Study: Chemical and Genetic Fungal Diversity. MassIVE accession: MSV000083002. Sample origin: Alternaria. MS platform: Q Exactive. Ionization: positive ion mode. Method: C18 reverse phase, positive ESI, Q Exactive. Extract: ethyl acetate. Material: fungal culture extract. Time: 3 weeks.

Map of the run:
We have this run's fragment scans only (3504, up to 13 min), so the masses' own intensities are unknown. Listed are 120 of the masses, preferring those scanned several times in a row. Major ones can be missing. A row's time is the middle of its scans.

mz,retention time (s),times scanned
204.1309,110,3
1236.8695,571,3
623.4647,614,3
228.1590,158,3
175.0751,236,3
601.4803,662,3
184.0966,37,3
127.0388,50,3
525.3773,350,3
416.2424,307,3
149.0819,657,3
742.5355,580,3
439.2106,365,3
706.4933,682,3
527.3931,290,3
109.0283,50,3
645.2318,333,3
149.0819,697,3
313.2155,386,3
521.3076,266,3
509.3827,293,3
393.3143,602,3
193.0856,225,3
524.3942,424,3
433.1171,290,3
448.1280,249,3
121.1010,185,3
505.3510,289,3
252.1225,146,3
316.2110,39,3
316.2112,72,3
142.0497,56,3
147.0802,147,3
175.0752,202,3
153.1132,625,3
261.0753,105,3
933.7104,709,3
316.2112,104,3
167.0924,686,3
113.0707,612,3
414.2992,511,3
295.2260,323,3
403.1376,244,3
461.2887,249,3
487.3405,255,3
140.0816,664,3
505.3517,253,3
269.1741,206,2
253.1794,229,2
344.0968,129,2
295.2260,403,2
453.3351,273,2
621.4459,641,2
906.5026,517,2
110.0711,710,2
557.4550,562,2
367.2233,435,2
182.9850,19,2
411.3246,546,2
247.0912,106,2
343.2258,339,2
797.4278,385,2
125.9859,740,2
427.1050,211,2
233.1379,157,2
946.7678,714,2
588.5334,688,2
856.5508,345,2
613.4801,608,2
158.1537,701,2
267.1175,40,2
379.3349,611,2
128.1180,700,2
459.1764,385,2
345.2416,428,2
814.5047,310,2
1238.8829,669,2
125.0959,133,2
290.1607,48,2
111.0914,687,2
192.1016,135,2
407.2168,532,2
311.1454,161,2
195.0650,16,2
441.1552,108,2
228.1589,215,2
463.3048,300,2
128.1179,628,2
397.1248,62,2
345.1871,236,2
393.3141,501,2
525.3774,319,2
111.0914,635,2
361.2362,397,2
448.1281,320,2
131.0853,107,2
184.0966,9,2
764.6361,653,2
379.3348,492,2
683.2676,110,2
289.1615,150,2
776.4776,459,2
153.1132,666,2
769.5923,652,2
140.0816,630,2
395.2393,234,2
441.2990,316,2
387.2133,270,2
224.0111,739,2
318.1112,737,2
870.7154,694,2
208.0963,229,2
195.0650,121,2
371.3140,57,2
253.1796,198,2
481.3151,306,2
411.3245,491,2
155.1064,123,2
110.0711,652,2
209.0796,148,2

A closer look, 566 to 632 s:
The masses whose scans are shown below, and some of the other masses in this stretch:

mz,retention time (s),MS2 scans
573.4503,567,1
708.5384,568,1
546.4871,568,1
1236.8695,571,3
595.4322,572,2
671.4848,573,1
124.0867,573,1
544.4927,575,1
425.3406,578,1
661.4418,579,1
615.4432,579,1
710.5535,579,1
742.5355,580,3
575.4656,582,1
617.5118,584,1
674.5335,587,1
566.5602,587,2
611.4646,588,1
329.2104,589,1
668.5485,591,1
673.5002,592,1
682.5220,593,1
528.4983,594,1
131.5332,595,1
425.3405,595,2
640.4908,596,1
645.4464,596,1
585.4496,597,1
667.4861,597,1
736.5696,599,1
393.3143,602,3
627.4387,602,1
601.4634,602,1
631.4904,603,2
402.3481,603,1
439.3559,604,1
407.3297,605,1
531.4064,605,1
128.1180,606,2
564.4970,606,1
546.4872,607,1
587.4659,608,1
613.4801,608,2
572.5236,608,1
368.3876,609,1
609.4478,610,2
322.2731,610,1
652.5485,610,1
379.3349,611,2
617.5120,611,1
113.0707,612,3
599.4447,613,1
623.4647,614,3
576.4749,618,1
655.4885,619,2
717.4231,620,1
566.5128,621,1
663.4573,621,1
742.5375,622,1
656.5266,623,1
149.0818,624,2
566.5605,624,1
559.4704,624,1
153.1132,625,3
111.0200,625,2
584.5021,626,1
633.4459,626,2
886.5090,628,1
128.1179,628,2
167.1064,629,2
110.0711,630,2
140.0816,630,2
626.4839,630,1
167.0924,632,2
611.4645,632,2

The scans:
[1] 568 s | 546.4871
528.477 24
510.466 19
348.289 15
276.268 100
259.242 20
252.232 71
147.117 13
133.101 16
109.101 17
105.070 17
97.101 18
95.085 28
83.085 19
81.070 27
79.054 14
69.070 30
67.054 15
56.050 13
Tentatively the lipid Cer 35:3;O3 (C35H65NO4, [M+H-H2O]+).
Annotated peaks: m/z 56.050 C3H6N+ | m/z 67.054 C5H7+ | m/z 69.070 C5H9+ | m/z 79.054 C6H7+ | m/z 81.070 C6H9+ | m/z 83.085 C6H11+ | m/z 95.085 C7H11+ | m/z 97.101 C7H13+ | m/z 105.070 C8H9+ | m/z 109.101 C8H13+ | m/z 133.101 C10H13+ | m/z 147.117 C11H15+ | m/z 252.232 C16H30NO+ | m/z 259.242 C19H31+ | m/z 276.268 C19H34N+ | m/z 348.289 C22H38NO2+ (C13H26O lost) | m/z 510.466 C35H60NO+ (2 H2O lost) | m/z 528.477 C35H62NO2+ (H2O lost)

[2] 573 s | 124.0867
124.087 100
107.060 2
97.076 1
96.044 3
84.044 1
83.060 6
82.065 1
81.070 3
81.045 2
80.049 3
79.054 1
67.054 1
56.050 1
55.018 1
Ion formula C6H10N3+; adduct and structure open. Class: Diazines.
Annotated peaks: m/z 56.050 C3H6N+ (C3H4N2 lost) | m/z 67.054 C5H7+ (CH3N3 lost) | m/z 80.049 C5H6N+ (CH4N2 lost) | m/z 81.045 C4H5N2+ (C2H5N lost) | m/z 82.065 C5H8N+ (CH2N2 lost) | m/z 83.060 C4H7N2+ (C2H3N lost) | m/z 97.076 C5H9N2+ (HCN lost) | m/z 107.060 C6H7N2+ (NH3 lost) | m/z 124.087 precursor

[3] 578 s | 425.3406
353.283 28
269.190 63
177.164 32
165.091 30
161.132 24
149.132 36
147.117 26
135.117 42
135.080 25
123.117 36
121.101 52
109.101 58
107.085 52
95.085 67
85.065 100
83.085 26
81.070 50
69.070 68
Ion formula C29H45O2+; adduct and structure open.
Annotated peaks: m/z 69.070 C5H9+ | m/z 81.070 C6H9+ | m/z 83.085 C6H11+ | m/z 85.065 C5H9O+ | m/z 95.085 C7H11+ | m/z 107.085 C8H11+ | m/z 109.101 C8H13+ | m/z 123.117 C9H15+ | m/z 135.080 C9H11O+ | m/z 135.117 C10H15+ | m/z 147.117 C11H15+ | m/z 149.132 C11H17+ | m/z 161.132 C12H17+ | m/z 165.091 C10H13O2+ | m/z 177.164 C13H21+ | m/z 269.190 C19H25O+ (C10H20O lost) | m/z 353.283 C25H37O+ (C4H8O lost)

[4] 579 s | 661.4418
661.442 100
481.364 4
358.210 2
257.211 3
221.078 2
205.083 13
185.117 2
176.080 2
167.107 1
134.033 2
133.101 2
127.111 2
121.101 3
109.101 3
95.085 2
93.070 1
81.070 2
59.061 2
Best ion formula, uncertain: C40H62NaO6+. Another ion of the same compound would help confirm this.
Annotated peaks: m/z 81.070 C6H9+ | m/z 93.070 C7H9+ | m/z 95.085 C7H11+ | m/z 109.101 C8H13+ | m/z 127.111 C8H15O+ | m/z 133.101 C10H13+ | m/z 167.107 C10H15O2+ | m/z 185.117 C10H17O3+ | m/z 205.083 C10H14NaO3+ | m/z 221.078 C10H14NaO4+ | m/z 257.211 C15H29O3+ | m/z 358.210 C20H31NaO4+• | m/z 481.364 C30H50NaO3+ (C10H12O3 lost) | m/z 661.442 precursor

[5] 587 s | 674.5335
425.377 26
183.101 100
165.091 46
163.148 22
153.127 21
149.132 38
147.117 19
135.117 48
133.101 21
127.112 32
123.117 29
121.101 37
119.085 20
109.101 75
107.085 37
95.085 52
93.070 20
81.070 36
Best ion formula, uncertain: C41H72NO6+. Another ion of the same compound would help confirm this.
Annotated peaks: m/z 81.070 C6H9+ | m/z 93.070 C7H9+ | m/z 95.085 C7H11+ | m/z 107.085 C8H11+ | m/z 109.101 C8H13+ | m/z 119.085 C9H11+ | m/z 123.117 C9H15+ | m/z 127.112 C8H15O+ | m/z 133.101 C10H13+ | m/z 135.117 C10H15+ | m/z 147.117 C11H15+ | m/z 149.132 C11H17+ | m/z 153.127 C10H17O+ | m/z 163.148 C12H19+ | m/z 165.091 C10H13O2+ | m/z 183.101 C10H15O3+ | m/z 425.377 C30H49O+

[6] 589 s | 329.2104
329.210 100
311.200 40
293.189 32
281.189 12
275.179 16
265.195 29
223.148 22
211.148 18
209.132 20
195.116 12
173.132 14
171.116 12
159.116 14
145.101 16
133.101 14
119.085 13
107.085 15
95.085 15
Ion formula C21H29O3+; adduct and structure open.
Annotated peaks: m/z 95.085 C7H11+ | m/z 107.085 C8H11+ | m/z 119.085 C9H11+ | m/z 133.101 C10H13+ (C11H16O3 lost) | m/z 145.101 C11H13+ (C10H16O3 lost) | m/z 159.116 C12H15+ (C9H14O3 lost) | m/z 171.116 C13H15+ (C8H14O3 lost) | m/z 173.132 C13H17+ (C8H12O3 lost) | m/z 195.116 C15H15+ (C6H14O3 lost) | m/z 209.132 C16H17+ (C5H12O3 lost) | m/z 211.148 C16H19+ (C5H10O3 lost) | m/z 223.148 C17H19+ (C4H10O3 lost) | m/z 265.195 C20H25+ (CH2O2 + H2O lost) | m/z 275.179 C21H23+ (3 H2O lost) | m/z 281.189 C20H25O+ (CH4O2 lost) | m/z 293.189 C21H25O+ (2 H2O lost) | m/z 311.200 C21H27O2+ (H2O lost) | m/z 329.210 precursor

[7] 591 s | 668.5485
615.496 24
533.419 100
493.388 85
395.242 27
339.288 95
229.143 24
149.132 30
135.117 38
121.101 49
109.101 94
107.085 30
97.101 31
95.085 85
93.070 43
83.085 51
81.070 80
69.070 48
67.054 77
Low-mass fragments fit 149.132 C11H17+, 135.117 C10H15+, 109.101 C8H13+, 107.085 C8H11+, 97.101 C7H13+, 95.085 C7H11+, 93.070 C7H9+, 83.085 C6H11+, 81.070 C6H9+, 69.070 C5H9+, 67.054 C5H7+. Formula: undetermined. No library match.

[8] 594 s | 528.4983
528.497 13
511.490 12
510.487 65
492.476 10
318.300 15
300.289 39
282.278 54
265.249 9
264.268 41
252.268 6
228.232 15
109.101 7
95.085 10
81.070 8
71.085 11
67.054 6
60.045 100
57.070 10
C32H66NO4+; most likely C32H65NO4 as [M+H]+. No structure assigned. Class: Sphingolipids.
Annotated peaks: m/z 57.070 C4H9+ | m/z 60.045 C2H6NO+ | m/z 67.054 C5H7+ | m/z 71.085 C5H11+ | m/z 81.070 C6H9+ | m/z 95.085 C7H11+ | m/z 109.101 C8H13+ | m/z 228.232 C14H30NO+ | m/z 252.268 C17H34N+ | m/z 264.268 C18H34N+ | m/z 282.278 C18H36NO+ | m/z 300.289 C18H38NO2+ | m/z 318.300 C18H40NO3+ | m/z 492.476 C32H62NO2+ (2 H2O lost) | m/z 510.487 C32H64NO3+ (H2O lost) | m/z 528.497 precursor

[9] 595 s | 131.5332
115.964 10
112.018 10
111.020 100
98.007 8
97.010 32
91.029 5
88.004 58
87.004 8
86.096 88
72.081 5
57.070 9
Formula: undetermined. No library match.

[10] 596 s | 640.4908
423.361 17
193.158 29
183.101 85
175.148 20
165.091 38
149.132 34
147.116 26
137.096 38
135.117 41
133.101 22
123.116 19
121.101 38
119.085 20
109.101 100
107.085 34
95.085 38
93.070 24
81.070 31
Low-mass fragments fit 149.132 C11H17+, 147.116 C11H15+, 137.096 C9H13O+, 135.117 C10H15+, 133.101 C10H13+, 123.116 C9H15+, 119.085 C9H11+, 109.101 C8H13+, 107.085 C8H11+, 95.085 C7H11+, 93.070 C7H9+, 81.070 C6H9+. Tentative formulas, best first: C40H66NO5+ 0.47. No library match.

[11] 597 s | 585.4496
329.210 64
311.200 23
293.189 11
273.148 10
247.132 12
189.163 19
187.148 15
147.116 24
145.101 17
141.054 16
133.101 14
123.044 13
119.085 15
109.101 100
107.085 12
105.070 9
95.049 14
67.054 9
Best ion formula, uncertain: C37H61O5+.
Annotated peaks: m/z 67.054 C5H7+ | m/z 95.049 C6H7O+ | m/z 105.070 C8H9+ | m/z 107.085 C8H11+ | m/z 109.101 C8H13+ | m/z 119.085 C9H11+ | m/z 123.044 C7H7O2+ | m/z 133.101 C10H13+ | m/z 141.054 C7H9O3+ | m/z 145.101 C11H13+ | m/z 147.116 C11H15+ | m/z 187.148 C14H19+ | m/z 189.163 C14H21+ | m/z 247.132 C15H19O3+ | m/z 273.148 C17H21O3+ | m/z 293.189 C21H25O+ | m/z 311.200 C21H27O2+ | m/z 329.210 C21H29O3+

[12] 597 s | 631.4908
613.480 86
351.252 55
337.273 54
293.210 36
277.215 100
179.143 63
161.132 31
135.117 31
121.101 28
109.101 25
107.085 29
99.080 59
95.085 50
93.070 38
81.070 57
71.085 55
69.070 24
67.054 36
C39H67O6+; most likely C39H66O6 as [M+H]+. No structure assigned. Class: Glycerolipids.
Annotated peaks: m/z 67.054 C5H7+ | m/z 69.070 C5H9+ | m/z 71.085 C5H11+ | m/z 81.070 C6H9+ | m/z 93.070 C7H9+ | m/z 95.085 C7H11+ | m/z 99.080 C6H11O+ | m/z 107.085 C8H11+ | m/z 109.101 C8H13+ | m/z 135.117 C10H15+ | m/z 161.132 C12H17+ | m/z 179.143 C12H19O+ | m/z 277.215 C18H29O2+ | m/z 293.210 C18H29O3+ | m/z 337.273 C21H37O3+ | m/z 351.252 C21H35O4+ | m/z 613.480 C39H65O5+ (H2O lost)

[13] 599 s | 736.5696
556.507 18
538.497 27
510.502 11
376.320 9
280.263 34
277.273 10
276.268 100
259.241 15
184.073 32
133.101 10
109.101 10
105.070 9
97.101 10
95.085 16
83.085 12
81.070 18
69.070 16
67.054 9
Neutral losses: C6H12O6 to 556.507. Low-mass fragments fit 133.101 C10H13+, 109.101 C8H13+, 105.070 C8H9+, 97.101 C7H13+, 95.085 C7H11+, 83.085 C6H11+, 81.070 C6H9+, 69.070 C5H9+, 67.054 C5H7+. Formula: undetermined. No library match.

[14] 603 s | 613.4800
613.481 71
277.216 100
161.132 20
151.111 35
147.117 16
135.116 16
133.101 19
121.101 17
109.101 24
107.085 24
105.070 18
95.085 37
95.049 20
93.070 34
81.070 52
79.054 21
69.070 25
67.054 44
Best ion formula, uncertain: C39H65O5+.
Annotated peaks: m/z 67.054 C5H7+ | m/z 69.070 C5H9+ | m/z 79.054 C6H7+ | m/z 81.070 C6H9+ | m/z 93.070 C7H9+ | m/z 95.049 C6H7O+ | m/z 95.085 C7H11+ | m/z 105.070 C8H9+ | m/z 107.085 C8H11+ | m/z 109.101 C8H13+ | m/z 133.101 C10H13+ | m/z 135.116 C10H15+ | m/z 147.117 C11H15+ | m/z 151.111 C10H15O+ | m/z 161.132 C12H17+ | m/z 277.216 C18H29O2+ | m/z 613.481 precursor

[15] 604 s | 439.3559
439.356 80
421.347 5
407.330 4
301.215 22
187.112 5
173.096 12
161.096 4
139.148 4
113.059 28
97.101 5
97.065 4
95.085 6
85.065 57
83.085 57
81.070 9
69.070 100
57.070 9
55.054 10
Ion formula C30H47O2+; adduct and structure open. Class: Steroids and steroid derivatives.
Annotated peaks: m/z 55.054 C4H7+ | m/z 57.070 C4H9+ | m/z 69.070 C5H9+ | m/z 81.070 C6H9+ | m/z 83.085 C6H11+ | m/z 85.065 C5H9O+ | m/z 95.085 C7H11+ | m/z 97.065 C6H9O+ | m/z 97.101 C7H13+ | m/z 113.059 C6H9O2+ | m/z 139.148 C10H19+ | m/z 161.096 C11H13O+ | m/z 173.096 C12H13O+ | m/z 187.112 C13H15O+ | m/z 301.215 C20H29O2+ (C10H18 lost) | m/z 407.330 C29H43O+ (CH4O lost) | m/z 421.347 C30H45O+ (H2O lost) | m/z 439.356 precursor

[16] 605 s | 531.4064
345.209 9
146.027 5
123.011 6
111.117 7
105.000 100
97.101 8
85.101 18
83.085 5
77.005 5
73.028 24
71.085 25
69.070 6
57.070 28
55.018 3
Level 3: C30H58O5S | [M+H]+ | CCCCCCCCCCCCOC(=O)CCSCCC(=O)OCCCCCCC(O)CCCCC or isomer The spectrum does not place double bonds or branches. Class: Carboxylic acids and derivatives.
Annotated peaks: m/z 71.085 C5H11+ | m/z 73.028 C3H5O2+ | m/z 77.005 C2H5OS+ | m/z 83.085 C6H11+ | m/z 85.101 C6H13+ | m/z 97.101 C7H13+ | m/z 105.000 C3H5O2S+ | m/z 111.117 C8H15+ | m/z 123.011 C3H7O3S+ | m/z 345.209 C18H33O4S+ (C12H26O lost)

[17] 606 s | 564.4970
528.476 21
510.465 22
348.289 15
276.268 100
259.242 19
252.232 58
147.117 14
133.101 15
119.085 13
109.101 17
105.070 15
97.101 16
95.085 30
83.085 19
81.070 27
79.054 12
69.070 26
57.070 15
Ion formula C35H66NO4+; adduct and structure open.
Annotated peaks: m/z 57.070 C4H9+ | m/z 69.070 C5H9+ | m/z 79.054 C6H7+ | m/z 81.070 C6H9+ | m/z 83.085 C6H11+ | m/z 95.085 C7H11+ | m/z 97.101 C7H13+ | m/z 105.070 C8H9+ | m/z 109.101 C8H13+ | m/z 119.085 C9H11+ | m/z 133.101 C10H13+ | m/z 147.117 C11H15+ | m/z 252.232 C16H30NO+ | m/z 259.242 C19H31+ | m/z 276.268 C19H34N+ | m/z 348.289 C22H38NO2+ | m/z 510.465 C35H60NO+ (3 H2O lost) | m/z 528.476 C35H62NO2+ (2 H2O lost)

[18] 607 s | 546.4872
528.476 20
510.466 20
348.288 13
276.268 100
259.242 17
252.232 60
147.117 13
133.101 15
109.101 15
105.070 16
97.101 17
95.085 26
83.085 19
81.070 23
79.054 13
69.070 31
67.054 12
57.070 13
Tentatively the lipid Cer 35:3;O3 (C35H65NO4, [M+H-H2O]+).
Annotated peaks: m/z 57.070 C4H9+ | m/z 67.054 C5H7+ | m/z 69.070 C5H9+ | m/z 79.054 C6H7+ | m/z 81.070 C6H9+ | m/z 83.085 C6H11+ | m/z 95.085 C7H11+ | m/z 97.101 C7H13+ | m/z 105.070 C8H9+ | m/z 109.101 C8H13+ | m/z 133.101 C10H13+ | m/z 147.117 C11H15+ | m/z 252.232 C16H30NO+ | m/z 259.242 C19H31+ | m/z 276.268 C19H34N+ | m/z 348.288 C22H38NO2+ (C13H26O lost) | m/z 510.466 C35H60NO+ (2 H2O lost) | m/z 528.476 C35H62NO2+ (H2O lost)

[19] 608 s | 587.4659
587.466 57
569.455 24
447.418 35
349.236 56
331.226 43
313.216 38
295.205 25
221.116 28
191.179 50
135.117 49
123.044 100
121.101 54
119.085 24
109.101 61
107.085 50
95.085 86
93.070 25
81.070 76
Ion formula C37H63O5+; adduct and structure open.
Annotated peaks: m/z 81.070 C6H9+ | m/z 93.070 C7H9+ | m/z 95.085 C7H11+ | m/z 107.085 C8H11+ | m/z 109.101 C8H13+ | m/z 119.085 C9H11+ | m/z 123.044 C7H7O2+ | m/z 135.117 C10H15+ | m/z 191.179 C14H23+ | m/z 221.116 C13H17O3+ | m/z 295.205 C21H27O+ | m/z 313.216 C21H29O2+ | m/z 331.226 C21H31O3+ | m/z 349.236 C21H33O4+ | m/z 447.418 C30H55O2+ (C7H8O3 lost) | m/z 569.455 C37H61O4+ (H2O lost) | m/z 587.466 precursor

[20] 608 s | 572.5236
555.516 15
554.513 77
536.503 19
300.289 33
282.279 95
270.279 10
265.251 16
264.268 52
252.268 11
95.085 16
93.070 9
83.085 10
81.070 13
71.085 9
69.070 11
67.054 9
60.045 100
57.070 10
C34H70NO5+; most likely C34H69NO5 as [M+H]+. No structure assigned. Class: Sphingolipids.
Annotated peaks: m/z 57.070 C4H9+ | m/z 60.045 C2H6NO+ | m/z 67.054 C5H7+ | m/z 69.070 C5H9+ | m/z 71.085 C5H11+ | m/z 81.070 C6H9+ | m/z 83.085 C6H11+ | m/z 93.070 C7H9+ | m/z 95.085 C7H11+ | m/z 252.268 C17H34N+ | m/z 264.268 C18H34N+ | m/z 270.279 C17H36NO+ | m/z 282.279 C18H36NO+ | m/z 300.289 C18H38NO2+ | m/z 536.503 C34H66NO3+ (2 H2O lost) | m/z 554.513 C34H68NO4+ (H2O lost)

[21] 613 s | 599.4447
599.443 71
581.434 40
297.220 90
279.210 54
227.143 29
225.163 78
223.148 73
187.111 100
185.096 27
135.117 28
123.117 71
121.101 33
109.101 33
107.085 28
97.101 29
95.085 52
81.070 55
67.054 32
Best ion formula, uncertain: C41H59O3+.
Annotated peaks: m/z 67.054 C5H7+ | m/z 81.070 C6H9+ | m/z 95.085 C7H11+ | m/z 97.101 C7H13+ | m/z 107.085 C8H11+ | m/z 109.101 C8H13+ | m/z 123.117 C9H15+ | m/z 135.117 C10H15+ | m/z 185.096 C13H13O+ | m/z 187.111 C13H15O+ | m/z 223.148 C17H19+ | m/z 225.163 C17H21+ | m/z 227.143 C16H19O+ | m/z 279.210 C21H27+ | m/z 297.220 C21H29O+ | m/z 581.434 C41H57O2+ (H2O lost) | m/z 599.443 precursor

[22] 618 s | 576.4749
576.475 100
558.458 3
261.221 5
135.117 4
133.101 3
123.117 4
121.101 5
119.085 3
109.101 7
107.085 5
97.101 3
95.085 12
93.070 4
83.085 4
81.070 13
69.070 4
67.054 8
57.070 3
Low-mass fragments fit 135.117 C10H15+, 133.101 C10H13+, 123.117 C9H15+, 119.085 C9H11+, 109.101 C8H13+, 107.085 C8H11+, 97.101 C7H13+, 95.085 C7H11+, 93.070 C7H9+, 83.085 C6H11+, 81.070 C6H9+, 69.070 C5H9+, 67.054 C5H7+, 57.070 C4H9+. Tentative formulas, best first: C39H62NO2+ 0.39. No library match.

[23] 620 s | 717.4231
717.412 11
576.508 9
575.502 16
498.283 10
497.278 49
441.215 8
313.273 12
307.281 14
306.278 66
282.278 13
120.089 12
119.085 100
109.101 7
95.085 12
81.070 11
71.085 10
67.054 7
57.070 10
Low-mass fragments fit 119.085 C9H11+, 109.101 C8H13+, 95.085 C7H11+, 81.070 C6H9+, 71.085 C5H11+, 67.054 C5H7+, 57.070 C4H9+. Formula: undetermined. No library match.

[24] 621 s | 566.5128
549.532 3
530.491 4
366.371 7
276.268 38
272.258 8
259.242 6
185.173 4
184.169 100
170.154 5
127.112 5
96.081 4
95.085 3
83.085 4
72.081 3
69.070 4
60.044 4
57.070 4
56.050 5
Ion formula C35H68NO4+; adduct and structure open.
Annotated peaks: m/z 56.050 C3H6N+ | m/z 60.044 C2H6NO+ | m/z 69.070 C5H9+ | m/z 83.085 C6H11+ | m/z 96.081 C6H10N+ | m/z 127.112 C8H15O+ | m/z 170.154 C10H20NO+ | m/z 184.169 C11H22NO+ | m/z 259.242 C19H31+ | m/z 272.258 C16H34NO2+ | m/z 276.268 C19H34N+ | m/z 366.371 C24H48NO+

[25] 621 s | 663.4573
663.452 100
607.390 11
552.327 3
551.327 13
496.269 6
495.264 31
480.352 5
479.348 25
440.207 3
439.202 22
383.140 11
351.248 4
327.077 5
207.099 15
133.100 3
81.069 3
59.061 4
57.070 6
Low-mass fragments fit 81.069 C6H9+, 59.061 C2H7N2+, 57.070 C4H9+. Formula: undetermined. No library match.

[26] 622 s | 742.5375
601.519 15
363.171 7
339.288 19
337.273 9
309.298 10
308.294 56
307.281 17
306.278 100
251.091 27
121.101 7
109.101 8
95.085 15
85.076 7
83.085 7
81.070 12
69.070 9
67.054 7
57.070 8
Tentatively LNAPE 18:1/N-18:2, CCCCCC=CCC=CCCCCCCCC(=O)NCCOP(=O)(O)OCC(O)COC(=O)CCCCCCCC=CCCCCCCCC or a related isomer (C41H76NO8P, [M+H]+). Class: Glycerophospholipids.
Annotated peaks: m/z 57.070 C4H9+ | m/z 67.054 C5H7+ | m/z 69.070 C5H9+ | m/z 81.070 C6H9+ | m/z 83.085 C6H11+ | m/z 95.085 C7H11+ | m/z 109.101 C8H13+ | m/z 251.091 C13H15O5+ | m/z 306.278 C20H36NO+ | m/z 308.294 C20H38NO+ | m/z 337.273 C21H37O3+ | m/z 339.288 C21H39O3+ | m/z 363.171 C20H28O4P+ | m/z 601.519 C39H69O4+ (C2H8NO4P lost)

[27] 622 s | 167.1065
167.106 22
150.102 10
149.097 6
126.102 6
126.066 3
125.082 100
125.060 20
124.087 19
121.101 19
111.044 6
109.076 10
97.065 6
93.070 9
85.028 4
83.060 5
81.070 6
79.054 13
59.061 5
C10H15O2+; most likely C10H14O2 as [M+H]+. No structure assigned.

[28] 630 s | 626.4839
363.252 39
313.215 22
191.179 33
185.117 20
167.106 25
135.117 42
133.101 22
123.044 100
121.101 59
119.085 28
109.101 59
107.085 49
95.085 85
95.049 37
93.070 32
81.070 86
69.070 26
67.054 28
Low-mass fragments fit 167.106 C10H15O2+, 135.117 C10H15+, 133.101 C10H13+, 123.044 C7H7O2+, 119.085 C9H11+, 109.101 C8H13+, 107.085 C8H11+, 95.085 C7H11+, 95.049 C6H7O+, 93.070 C7H9+, 81.070 C6H9+, 69.070 C5H9+, 67.054 C5H7+. Formula: undetermined. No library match.

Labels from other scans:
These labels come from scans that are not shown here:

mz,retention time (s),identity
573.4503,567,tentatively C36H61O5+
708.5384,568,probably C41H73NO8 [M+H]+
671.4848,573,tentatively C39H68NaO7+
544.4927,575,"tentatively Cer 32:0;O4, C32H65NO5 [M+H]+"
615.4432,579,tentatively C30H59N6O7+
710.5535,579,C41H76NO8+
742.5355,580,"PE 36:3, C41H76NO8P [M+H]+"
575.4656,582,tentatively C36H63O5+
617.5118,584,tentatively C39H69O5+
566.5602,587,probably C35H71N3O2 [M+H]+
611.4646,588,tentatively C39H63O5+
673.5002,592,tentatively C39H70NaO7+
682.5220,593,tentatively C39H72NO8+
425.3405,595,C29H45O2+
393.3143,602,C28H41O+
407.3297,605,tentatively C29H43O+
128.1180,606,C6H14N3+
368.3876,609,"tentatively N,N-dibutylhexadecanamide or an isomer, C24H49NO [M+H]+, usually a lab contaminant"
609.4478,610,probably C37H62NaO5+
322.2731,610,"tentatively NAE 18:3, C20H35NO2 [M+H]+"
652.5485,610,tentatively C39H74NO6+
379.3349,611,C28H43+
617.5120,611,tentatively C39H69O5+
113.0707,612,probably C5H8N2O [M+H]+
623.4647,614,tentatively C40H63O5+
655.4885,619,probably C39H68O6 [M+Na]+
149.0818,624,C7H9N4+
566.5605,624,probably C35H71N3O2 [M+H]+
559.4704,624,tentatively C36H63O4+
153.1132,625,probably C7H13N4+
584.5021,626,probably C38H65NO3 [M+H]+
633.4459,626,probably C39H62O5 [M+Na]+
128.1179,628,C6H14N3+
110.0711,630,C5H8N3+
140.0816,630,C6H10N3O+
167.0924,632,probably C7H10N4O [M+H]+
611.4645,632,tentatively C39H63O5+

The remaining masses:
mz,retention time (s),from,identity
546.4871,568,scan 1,"tentatively Cer 35:3;O3, C35H65NO4 [M+H-H2O]+"
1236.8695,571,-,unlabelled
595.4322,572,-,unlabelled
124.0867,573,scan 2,C6H10N3+
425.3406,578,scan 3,C29H45O2+
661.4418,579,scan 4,tentatively C40H62NaO6+
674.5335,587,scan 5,tentatively C41H72NO6+
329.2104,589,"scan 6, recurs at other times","C21H29O3+ (perhaps background, or a peak's tail)"
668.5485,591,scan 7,unlabelled
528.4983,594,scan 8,probably C32H65NO4 [M+H]+
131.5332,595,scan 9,unlabelled
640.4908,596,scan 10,unlabelled
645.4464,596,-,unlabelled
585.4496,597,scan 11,tentatively C37H61O5+
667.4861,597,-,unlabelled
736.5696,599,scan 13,unlabelled
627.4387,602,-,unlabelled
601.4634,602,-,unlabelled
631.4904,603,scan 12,probably C39H66O6 [M+H]+
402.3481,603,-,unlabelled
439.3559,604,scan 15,C30H47O2+
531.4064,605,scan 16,"tentatively CCCCCCCCCCCCOC(=O)CCSCCC(=O)OCCCCCCC(O)CCCCC or an isomer, C30H58O5S [M+H]+, usually a lab contaminant"
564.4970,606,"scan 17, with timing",probably [M+H]+ of the molecule that gives 546.4872 (tentatively Cer 35:3;O3)
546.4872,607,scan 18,"tentatively Cer 35:3;O3, C35H65NO4 [M+H-H2O]+"
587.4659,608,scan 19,C37H63O5+
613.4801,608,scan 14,tentatively C39H65O5+
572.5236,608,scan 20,probably C34H69NO5 [M+H]+
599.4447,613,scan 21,tentatively C41H59O3+
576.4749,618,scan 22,unlabelled
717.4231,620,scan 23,unlabelled
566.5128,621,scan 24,C35H68NO4+
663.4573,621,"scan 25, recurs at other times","unlabelled (perhaps background, or a peak's tail)"
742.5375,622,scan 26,"tentatively LNAPE 18:1/N-18:2 or an isomer, C41H76NO8P [M+H]+"
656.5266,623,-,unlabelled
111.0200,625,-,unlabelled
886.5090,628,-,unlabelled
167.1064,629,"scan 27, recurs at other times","probably C10H14O2 [M+H]+ (perhaps background, or a peak's tail)"
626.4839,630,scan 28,unlabelled

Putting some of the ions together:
- At 607 s, 2 masses probably come from one molecule, tentatively Cer 35:3;O3 (C35H65NO4): 546.4872 [M+H-H2O]+ and 564.4970 [M+H]+.